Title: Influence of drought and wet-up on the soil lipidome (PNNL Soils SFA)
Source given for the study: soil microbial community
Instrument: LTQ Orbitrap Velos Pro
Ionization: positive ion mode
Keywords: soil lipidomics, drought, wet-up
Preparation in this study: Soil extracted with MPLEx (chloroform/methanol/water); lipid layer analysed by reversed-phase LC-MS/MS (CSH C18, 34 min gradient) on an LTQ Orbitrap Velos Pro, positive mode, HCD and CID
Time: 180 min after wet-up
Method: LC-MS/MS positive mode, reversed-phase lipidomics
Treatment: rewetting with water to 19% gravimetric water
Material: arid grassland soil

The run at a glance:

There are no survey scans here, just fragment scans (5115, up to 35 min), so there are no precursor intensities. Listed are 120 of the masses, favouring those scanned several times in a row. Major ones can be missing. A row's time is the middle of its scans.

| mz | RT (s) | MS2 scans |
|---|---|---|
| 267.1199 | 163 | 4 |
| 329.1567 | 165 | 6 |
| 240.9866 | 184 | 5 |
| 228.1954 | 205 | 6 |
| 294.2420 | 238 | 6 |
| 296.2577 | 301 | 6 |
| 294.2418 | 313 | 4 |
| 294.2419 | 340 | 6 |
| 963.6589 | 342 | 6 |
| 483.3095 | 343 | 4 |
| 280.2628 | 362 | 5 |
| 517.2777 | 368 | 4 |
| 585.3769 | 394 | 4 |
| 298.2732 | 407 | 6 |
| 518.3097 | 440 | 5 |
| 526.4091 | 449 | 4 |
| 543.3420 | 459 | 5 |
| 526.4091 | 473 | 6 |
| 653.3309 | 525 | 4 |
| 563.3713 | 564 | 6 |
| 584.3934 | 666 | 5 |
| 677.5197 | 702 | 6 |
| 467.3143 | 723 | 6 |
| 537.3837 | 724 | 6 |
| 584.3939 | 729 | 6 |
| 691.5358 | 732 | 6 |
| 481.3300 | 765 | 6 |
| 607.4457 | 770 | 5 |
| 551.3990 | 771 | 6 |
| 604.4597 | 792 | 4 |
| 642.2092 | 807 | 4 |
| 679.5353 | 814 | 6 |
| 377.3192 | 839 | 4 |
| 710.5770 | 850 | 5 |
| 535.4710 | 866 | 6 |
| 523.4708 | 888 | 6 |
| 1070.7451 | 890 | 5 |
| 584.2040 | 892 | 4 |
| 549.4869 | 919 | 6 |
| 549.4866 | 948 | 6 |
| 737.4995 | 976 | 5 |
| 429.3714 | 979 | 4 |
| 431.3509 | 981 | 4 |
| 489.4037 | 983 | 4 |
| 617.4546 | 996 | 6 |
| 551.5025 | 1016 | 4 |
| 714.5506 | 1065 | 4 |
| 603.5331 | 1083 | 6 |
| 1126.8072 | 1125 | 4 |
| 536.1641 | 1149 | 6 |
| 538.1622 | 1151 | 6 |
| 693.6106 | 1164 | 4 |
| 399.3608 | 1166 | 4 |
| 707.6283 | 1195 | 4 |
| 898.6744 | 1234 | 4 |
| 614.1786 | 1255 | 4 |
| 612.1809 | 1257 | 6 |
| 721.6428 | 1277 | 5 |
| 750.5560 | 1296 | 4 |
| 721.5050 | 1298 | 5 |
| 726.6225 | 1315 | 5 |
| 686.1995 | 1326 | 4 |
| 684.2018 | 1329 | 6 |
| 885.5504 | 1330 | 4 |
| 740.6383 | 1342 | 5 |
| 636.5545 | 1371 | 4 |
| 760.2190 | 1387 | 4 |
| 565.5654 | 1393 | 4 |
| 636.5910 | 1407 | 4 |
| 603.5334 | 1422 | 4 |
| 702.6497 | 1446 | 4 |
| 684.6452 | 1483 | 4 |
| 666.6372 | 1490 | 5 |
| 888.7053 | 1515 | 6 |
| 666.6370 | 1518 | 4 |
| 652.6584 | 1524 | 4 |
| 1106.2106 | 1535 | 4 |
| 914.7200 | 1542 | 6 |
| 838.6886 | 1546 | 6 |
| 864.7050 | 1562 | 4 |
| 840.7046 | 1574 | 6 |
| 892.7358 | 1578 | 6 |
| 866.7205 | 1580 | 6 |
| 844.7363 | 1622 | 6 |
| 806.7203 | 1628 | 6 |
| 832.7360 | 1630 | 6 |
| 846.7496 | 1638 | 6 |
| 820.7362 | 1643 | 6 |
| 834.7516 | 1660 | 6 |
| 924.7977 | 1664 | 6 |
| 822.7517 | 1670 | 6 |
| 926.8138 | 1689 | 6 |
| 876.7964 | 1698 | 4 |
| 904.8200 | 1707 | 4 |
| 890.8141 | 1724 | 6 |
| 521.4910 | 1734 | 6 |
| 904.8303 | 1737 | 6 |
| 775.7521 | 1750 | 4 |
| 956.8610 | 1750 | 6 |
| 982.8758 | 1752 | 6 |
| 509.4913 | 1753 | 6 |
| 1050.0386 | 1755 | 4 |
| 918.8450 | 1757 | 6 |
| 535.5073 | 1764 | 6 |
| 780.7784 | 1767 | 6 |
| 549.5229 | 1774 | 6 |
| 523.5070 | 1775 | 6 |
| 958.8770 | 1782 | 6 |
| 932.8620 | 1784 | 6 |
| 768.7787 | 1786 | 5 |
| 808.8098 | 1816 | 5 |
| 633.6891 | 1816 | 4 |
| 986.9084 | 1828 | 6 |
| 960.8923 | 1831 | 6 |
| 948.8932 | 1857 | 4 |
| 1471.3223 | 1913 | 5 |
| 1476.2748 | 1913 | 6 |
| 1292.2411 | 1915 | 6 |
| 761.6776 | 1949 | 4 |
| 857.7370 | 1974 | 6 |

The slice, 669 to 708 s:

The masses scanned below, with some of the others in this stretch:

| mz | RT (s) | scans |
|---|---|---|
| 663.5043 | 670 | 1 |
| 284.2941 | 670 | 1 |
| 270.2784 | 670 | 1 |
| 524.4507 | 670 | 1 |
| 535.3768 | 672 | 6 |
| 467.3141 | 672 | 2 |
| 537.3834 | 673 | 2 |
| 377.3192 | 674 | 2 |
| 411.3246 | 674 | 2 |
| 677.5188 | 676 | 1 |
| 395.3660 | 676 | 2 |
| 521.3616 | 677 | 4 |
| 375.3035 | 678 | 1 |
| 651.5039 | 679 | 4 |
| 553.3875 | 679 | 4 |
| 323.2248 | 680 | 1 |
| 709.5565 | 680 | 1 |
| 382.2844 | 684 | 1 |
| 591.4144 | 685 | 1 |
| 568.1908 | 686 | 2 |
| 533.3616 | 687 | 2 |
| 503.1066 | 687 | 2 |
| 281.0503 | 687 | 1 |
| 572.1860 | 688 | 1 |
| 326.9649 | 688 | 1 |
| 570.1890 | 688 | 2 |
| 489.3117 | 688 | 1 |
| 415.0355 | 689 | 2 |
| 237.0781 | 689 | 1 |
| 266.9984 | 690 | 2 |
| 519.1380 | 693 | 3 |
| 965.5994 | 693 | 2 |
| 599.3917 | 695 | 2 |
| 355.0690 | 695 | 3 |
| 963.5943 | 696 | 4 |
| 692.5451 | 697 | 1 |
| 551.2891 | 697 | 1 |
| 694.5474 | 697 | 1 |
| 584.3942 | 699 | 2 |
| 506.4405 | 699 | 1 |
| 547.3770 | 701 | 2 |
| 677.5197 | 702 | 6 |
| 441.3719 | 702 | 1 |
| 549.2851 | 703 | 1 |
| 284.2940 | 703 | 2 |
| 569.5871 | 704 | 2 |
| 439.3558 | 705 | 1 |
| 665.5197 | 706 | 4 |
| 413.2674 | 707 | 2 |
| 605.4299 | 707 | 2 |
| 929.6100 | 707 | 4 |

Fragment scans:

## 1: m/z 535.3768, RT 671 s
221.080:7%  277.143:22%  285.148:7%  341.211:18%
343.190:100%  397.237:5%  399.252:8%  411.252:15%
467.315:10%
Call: Best ion formula, uncertain: C35H51O4+. Class: Prenol lipids.
Peak assignments: 467.315 C30H43O4+ loss of C5H8 | 411.252 C26H35O4+ | 399.252 C25H35O4+ | 397.237 C25H33O4+ | 343.190 C21H27O4+ | 341.211 C22H29O3+ | 285.148 C18H21O3+ | 277.143 C16H21O4+ | 221.080 C12H13O4+

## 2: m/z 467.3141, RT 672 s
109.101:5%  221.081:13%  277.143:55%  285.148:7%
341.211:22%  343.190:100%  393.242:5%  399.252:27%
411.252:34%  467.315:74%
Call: Best ion formula, uncertain: C30H43O4+. Possibly formed in the source.
Peak assignments: 467.315 C30H43O4+ (precursor) | 411.252 C26H35O4+ loss of C4H8 | 399.252 C25H35O4+ loss of C5H8 | 393.242 C26H33O3+ loss of C4H10O | 343.190 C21H27O4+ | 341.211 C22H29O3+ | 285.148 C18H21O3+ | 277.143 C16H21O4+ | 221.081 C12H13O4+ | 109.101 C8H13+

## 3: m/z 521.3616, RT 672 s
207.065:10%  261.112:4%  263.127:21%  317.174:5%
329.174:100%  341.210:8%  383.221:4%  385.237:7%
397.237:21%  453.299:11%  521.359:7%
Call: Level 4: C34H49O4+.
Peak assignments: 521.359 C34H49O4+ (precursor) | 453.299 C29H41O4+ loss of C5H8 | 397.237 C25H33O4+ | 385.237 C24H33O4+ | 383.221 C24H31O4+ | 341.210 C22H29O3+ | 329.174 C20H25O4+ | 317.174 C19H25O4+ | 263.127 C15H19O4+ | 261.112 C15H17O4+ | 207.065 C11H11O4+

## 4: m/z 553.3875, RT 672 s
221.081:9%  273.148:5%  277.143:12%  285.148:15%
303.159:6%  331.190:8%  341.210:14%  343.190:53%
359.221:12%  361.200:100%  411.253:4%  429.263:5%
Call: Ion C35H53O5+, likely [M+H]+ of C35H52O5; structure open. Class: Prenol lipids.
Chance of each structure for C35H52O5 [M+H]+: CC(C)=CCCC(C)=CCC12CC3CC(C(C)(C)O)C(CC=C(C)C)(C1=O)C(=O)C(C(=O)C(C)C)(C2=O)C3(C)C (0.14) | not listed (0.86)
Peak assignments: 429.263 C26H37O5+ | 411.253 C26H35O4+ | 361.200 C21H29O5+ | 359.221 C22H31O4+ | 343.190 C21H27O4+ | 341.210 C22H29O3+ | 331.190 C20H27O4+ | 303.159 C18H23O4+ | 285.148 C18H21O3+ | 277.143 C16H21O4+ | 273.148 C17H21O3+ | 221.081 C12H13O4+

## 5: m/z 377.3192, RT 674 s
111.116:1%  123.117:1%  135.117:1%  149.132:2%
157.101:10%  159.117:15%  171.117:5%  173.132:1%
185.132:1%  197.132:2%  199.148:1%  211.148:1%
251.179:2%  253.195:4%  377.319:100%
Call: Best ion formula, uncertain: C28H41+.
Peak assignments: 377.319 C28H41+ (precursor) | 253.195 C19H25+ | 251.179 C19H23+ | 211.148 C16H19+ | 199.148 C15H19+ | 197.132 C15H17+ | 185.132 C14H17+ | 173.132 C13H17+ | 171.117 C13H15+ | 159.117 C12H15+ | 157.101 C12H13+ | 149.132 C11H17+ | 135.117 C10H15+ | 123.117 C9H15+ | 111.116 C8H15+

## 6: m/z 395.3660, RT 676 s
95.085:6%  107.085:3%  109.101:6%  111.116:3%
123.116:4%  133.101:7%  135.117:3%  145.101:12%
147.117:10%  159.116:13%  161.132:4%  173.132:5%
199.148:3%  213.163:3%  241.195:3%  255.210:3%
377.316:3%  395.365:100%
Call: Best ion formula, uncertain: C29H47+. Class: Steroids and steroid derivatives.
Chance of each structure: Ikshusterol, CCC(CCC(C)C1CCC2C3C(O)C=C4CC(O)CCC4(C)C3CCC12C)C(C)C as [M+H-2H2O]+ (0.19) | Stigmast-4-ene-3,6-diol, CCC(CCC(C)C1CCC2C3CC(O)C4=CC(O)CCC4(C)C3CCC12C)C(C)C as [M+H-2H2O]+ (0.04) | CCC(CCC(C)C1CCC2C3C=CC4=CC=CCC4(C)C3CCC12C)C(C)C as [M+H]+ (0.04) | not listed (0.73)
Peak assignments: 395.365 C29H47+ (precursor) | 255.210 C19H27+ | 241.195 C18H25+ | 213.163 C16H21+ | 199.148 C15H19+ | 173.132 C13H17+ | 161.132 C12H17+ | 159.116 C12H15+ | 147.117 C11H15+ | 145.101 C11H13+ | 135.117 C10H15+ | 133.101 C10H13+ | 123.116 C9H15+ | 111.116 C8H15+ | 109.101 C8H13+ | 107.085 C8H11+ | 95.085 C7H11+

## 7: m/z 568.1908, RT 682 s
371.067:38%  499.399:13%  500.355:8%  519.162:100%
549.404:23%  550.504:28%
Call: Reads as siloxane background ion. This scan alone may not settle the call.

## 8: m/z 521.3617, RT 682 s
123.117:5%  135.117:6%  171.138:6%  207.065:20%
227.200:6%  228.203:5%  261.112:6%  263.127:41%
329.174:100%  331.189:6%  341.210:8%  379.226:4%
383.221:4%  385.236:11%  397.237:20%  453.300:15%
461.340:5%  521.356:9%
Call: Precursor ion composition C34H49O4+; no structure assigned.
Peak assignments: 521.356 C34H49O4+ (precursor) | 461.340 C32H45O2+ loss of C2H4O2 | 453.300 C29H41O4+ loss of C5H8 | 397.237 C25H33O4+ | 385.236 C24H33O4+ | 383.221 C24H31O4+ | 379.226 C25H31O3+ | 341.210 C22H29O3+ | 331.189 C20H27O4+ | 329.174 C20H25O4+ | 263.127 C15H19O4+ | 261.112 C15H17O4+ | 227.200 C14H27O2+ | 207.065 C11H11O4+ | 171.138 C10H19O2+ | 135.117 C10H15+ | 123.117 C9H15+

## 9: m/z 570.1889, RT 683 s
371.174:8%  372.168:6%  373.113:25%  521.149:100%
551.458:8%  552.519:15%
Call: Formula candidates: C28H32N3O8S+, score 0.09.

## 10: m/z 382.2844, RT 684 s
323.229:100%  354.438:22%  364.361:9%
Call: Best ion formula, uncertain: C24H36N3O+. This scan alone may not settle the call. Much of the strong signal is not assigned to this ion.

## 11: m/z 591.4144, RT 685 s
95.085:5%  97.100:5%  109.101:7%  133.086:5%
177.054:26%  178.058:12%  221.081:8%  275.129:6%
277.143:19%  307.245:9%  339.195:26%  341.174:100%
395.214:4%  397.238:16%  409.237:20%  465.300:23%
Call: Formula candidates: C37H55N2O4+, score 0.20. Small ions: 133.086 C6H13O3+, 109.101 C8H13+, 95.085 C7H11+.

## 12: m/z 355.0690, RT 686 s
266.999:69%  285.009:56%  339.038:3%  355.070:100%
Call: Reads as siloxane background ion.

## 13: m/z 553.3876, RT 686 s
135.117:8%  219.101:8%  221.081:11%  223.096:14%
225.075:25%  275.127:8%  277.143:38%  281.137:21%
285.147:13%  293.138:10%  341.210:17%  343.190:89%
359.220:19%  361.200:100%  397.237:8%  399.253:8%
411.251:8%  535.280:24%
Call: Ion C35H53O5+, likely [M+H]+ of C35H52O5; structure open. Class: Prenol lipids.
Chance of each structure for C35H52O5 [M+H]+: CC(C)=CCCC(C)=CCC12CC3CC(C(C)(C)O)C(CC=C(C)C)(C1=O)C(=O)C(C(=O)C(C)C)(C2=O)C3(C)C (0.14) | CCC(C)C(=O)C12C(=O)C3=C(OC(C(C)(C)O)C3)C(CC=C(C)C)(CC(CC=C(C)C)C1(C)CC=C(C)C)C2=O (0.04) | 8-Hydroxyhyperforin 8,1-hemiacetal, CC(C)=CCCC1(C)C(CC=C(C)C)CC2(CC=C(C)C)C(=O)C3(CC=C(C)C)OC2(O)C1(C(=O)C(C)C)C3=O (0.04) | furohyperforin, CC(C)=CCCC1(C)C(CC=C(C)C)CC23CC(C(C)(C)O)OC2=C(CC=C(C)C)C(=O)C1(C(=O)C(C)C)C3=O (0.03) | not listed (0.75)
Peak assignments: 411.251 C26H35O4+ | 399.253 C25H35O4+ | 397.237 C25H33O4+ | 361.200 C21H29O5+ | 359.220 C22H31O4+ | 343.190 C21H27O4+ | 341.210 C22H29O3+ | 293.138 C16H21O5+ | 285.147 C18H21O3+ | 281.137 C15H21O5+ | 277.143 C16H21O4+ | 275.127 C16H19O4+ | 225.075 C11H13O5+ | 223.096 C12H15O4+ | 221.081 C12H13O4+ | 219.101 C13H15O3+ | 135.117 C10H15+

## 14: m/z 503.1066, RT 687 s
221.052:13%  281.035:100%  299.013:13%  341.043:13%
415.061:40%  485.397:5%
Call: Reads as siloxane background ion. This scan alone may not settle the call.

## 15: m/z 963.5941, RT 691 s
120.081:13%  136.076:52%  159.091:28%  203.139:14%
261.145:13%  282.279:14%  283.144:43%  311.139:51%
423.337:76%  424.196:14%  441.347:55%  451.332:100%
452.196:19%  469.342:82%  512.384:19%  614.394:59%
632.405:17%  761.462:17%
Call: Small ions: 159.091 C10H11N2+, 136.076 C8H10NO+, 120.081 C8H10N+. Commonly read as 159.091 (tryptophan immonium), 136.076 (tyrosine immonium), though other structures fit.

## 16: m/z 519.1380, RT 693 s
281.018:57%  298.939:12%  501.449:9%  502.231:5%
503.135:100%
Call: Reads as siloxane background ion. This scan alone may not settle the call.

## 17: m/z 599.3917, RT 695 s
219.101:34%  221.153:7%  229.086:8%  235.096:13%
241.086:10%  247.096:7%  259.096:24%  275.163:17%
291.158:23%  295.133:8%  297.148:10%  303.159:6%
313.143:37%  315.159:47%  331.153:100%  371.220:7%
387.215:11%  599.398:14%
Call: Best ion formula, uncertain: C36H55O7+. Another ion of the same compound would help confirm this.
Peak assignments: 599.398 C36H55O7+ (precursor) | 387.215 C23H31O5+ | 371.220 C23H31O4+ | 331.153 C19H23O5+ | 315.159 C19H23O4+ | 313.143 C19H21O4+ | 303.159 C18H23O4+ | 297.148 C19H21O3+ | 295.133 C19H19O3+ | 291.158 C17H23O4+ | 275.163 C17H23O3+ | 259.096 C15H15O4+ | 247.096 C14H15O4+ | 241.086 C15H13O3+ | 235.096 C13H15O4+ | 229.086 C14H13O3+ | 221.153 C14H21O2+ | 219.101 C13H15O3+

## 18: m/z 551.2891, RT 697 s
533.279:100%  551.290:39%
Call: Formula candidates: C33H44O5P+, score 0.26. Mass differences fit H2O to 533.279.

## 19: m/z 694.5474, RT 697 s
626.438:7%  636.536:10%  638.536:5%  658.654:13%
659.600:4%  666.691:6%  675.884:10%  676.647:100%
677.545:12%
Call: Reads as inorganic or metal-containing ion.

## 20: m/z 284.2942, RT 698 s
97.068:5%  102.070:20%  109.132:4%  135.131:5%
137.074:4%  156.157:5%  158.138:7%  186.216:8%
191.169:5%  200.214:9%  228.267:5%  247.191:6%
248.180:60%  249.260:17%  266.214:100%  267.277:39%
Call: Best ion formula, uncertain: C18H38NO+. Much of the strong signal is not assigned to this ion.

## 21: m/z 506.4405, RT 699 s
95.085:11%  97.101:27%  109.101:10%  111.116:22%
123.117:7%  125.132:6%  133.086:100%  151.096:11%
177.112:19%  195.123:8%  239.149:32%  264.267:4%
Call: [M+NH4]+ of C28H56O6; a weak lead is CCCCCCCCC=CCCCCCCCCOCCOCCOCCOCCOCCO or something close to it. Class: Organooxygen compounds.
Peak assignments: 264.267 C18H34N+ | 239.149 C10H23O6+ | 195.123 C8H19O5+ | 151.096 C6H15O4+ | 125.132 C9H17+ | 123.117 C9H15+ | 111.116 C8H15+ | 109.101 C8H13+ | 97.101 C7H13+ | 95.085 C7H11+

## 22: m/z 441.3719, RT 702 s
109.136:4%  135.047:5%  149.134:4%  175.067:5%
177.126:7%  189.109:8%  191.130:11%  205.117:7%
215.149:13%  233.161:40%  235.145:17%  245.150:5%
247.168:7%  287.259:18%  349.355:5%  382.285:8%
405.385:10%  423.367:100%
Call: Best ion formula, uncertain: C30H49O2+.

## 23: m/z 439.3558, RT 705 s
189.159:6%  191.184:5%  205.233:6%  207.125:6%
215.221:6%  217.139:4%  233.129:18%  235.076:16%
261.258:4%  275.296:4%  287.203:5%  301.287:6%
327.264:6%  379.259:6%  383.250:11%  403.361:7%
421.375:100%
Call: Best ion formula, uncertain: C30H47O2+. Much of the strong signal is not assigned to this ion.

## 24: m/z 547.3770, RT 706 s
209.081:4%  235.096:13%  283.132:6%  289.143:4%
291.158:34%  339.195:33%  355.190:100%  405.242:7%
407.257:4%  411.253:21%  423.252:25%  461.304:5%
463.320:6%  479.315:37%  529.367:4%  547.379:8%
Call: Best ion formula, uncertain: C36H51O4+. Another ion of the same compound would help confirm this.
Peak assignments: 547.379 C36H51O4+ (precursor) | 529.367 C36H49O3+ loss of H2O | 479.315 C31H43O4+ loss of C5H8 | 463.320 C31H43O3+ loss of C5H8O | 461.304 C31H41O3+ loss of C5H10O | 423.252 C27H35O4+ | 411.253 C26H35O4+ | 407.257 C27H35O3+ | 405.242 C27H33O3+ | 355.190 C22H27O4+ | 339.195 C22H27O3+ | 291.158 C17H23O4+ | 289.143 C17H21O4+ | 283.132 C18H19O3+ | 235.096 C13H15O4+ | 209.081 C11H13O4+

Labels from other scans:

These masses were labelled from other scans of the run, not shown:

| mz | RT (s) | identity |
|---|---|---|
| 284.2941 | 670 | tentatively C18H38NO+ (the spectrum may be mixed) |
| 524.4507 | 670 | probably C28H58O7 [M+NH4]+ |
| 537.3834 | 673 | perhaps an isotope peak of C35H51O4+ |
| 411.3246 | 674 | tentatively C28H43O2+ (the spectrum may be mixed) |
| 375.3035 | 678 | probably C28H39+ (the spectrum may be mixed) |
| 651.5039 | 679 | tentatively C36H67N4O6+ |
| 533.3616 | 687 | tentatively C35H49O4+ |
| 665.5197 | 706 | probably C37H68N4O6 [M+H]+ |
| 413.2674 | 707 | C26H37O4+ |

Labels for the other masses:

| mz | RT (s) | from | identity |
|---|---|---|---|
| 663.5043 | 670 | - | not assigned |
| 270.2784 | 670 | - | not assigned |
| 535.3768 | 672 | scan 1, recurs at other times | tentatively C35H51O4+ (perhaps background, or a peak's tail) |
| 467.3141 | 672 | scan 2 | tentatively C30H43O4+ |
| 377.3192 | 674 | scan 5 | tentatively C28H41+ |
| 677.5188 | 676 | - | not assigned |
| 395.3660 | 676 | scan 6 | tentatively C29H47+ |
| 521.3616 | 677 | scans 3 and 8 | C34H49O4+ |
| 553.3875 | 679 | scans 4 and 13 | probably C35H52O5 [M+H]+ |
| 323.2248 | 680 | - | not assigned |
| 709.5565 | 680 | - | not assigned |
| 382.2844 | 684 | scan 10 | tentatively C24H36N3O+ (the spectrum may be mixed) |
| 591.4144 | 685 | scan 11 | not assigned |
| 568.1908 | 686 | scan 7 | probably a siloxane background ion |
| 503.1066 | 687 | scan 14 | probably a siloxane background ion |
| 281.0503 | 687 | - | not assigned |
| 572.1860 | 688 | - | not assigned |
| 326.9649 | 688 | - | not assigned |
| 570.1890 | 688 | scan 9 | not assigned |
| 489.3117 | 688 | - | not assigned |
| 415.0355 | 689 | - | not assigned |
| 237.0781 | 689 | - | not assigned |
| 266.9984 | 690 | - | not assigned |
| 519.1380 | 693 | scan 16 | probably a siloxane background ion |
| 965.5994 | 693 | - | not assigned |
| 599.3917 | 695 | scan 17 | tentatively C36H55O7+ |
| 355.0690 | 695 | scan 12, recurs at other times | probably a siloxane background ion (perhaps background, or a peak's tail) |
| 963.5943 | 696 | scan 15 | not assigned |
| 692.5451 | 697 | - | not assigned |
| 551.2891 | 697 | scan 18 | not assigned |
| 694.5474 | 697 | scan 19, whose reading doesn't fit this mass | not assigned |
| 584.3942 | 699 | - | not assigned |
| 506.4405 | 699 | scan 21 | tentatively CCCCCCCCC=CCCCCCCCCOCCOCCOCCOCCOCCO or an isomer, C28H56O6 [M+NH4]+, usually a lab contaminant |
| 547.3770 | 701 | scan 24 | tentatively C36H51O4+ |
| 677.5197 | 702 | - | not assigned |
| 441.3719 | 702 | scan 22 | tentatively C30H49O2+ |
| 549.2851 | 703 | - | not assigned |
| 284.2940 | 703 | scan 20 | tentatively C18H38NO+ (the spectrum may be mixed) |
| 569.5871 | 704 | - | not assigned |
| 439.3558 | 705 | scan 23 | tentatively C30H47O2+ (the spectrum may be mixed) |
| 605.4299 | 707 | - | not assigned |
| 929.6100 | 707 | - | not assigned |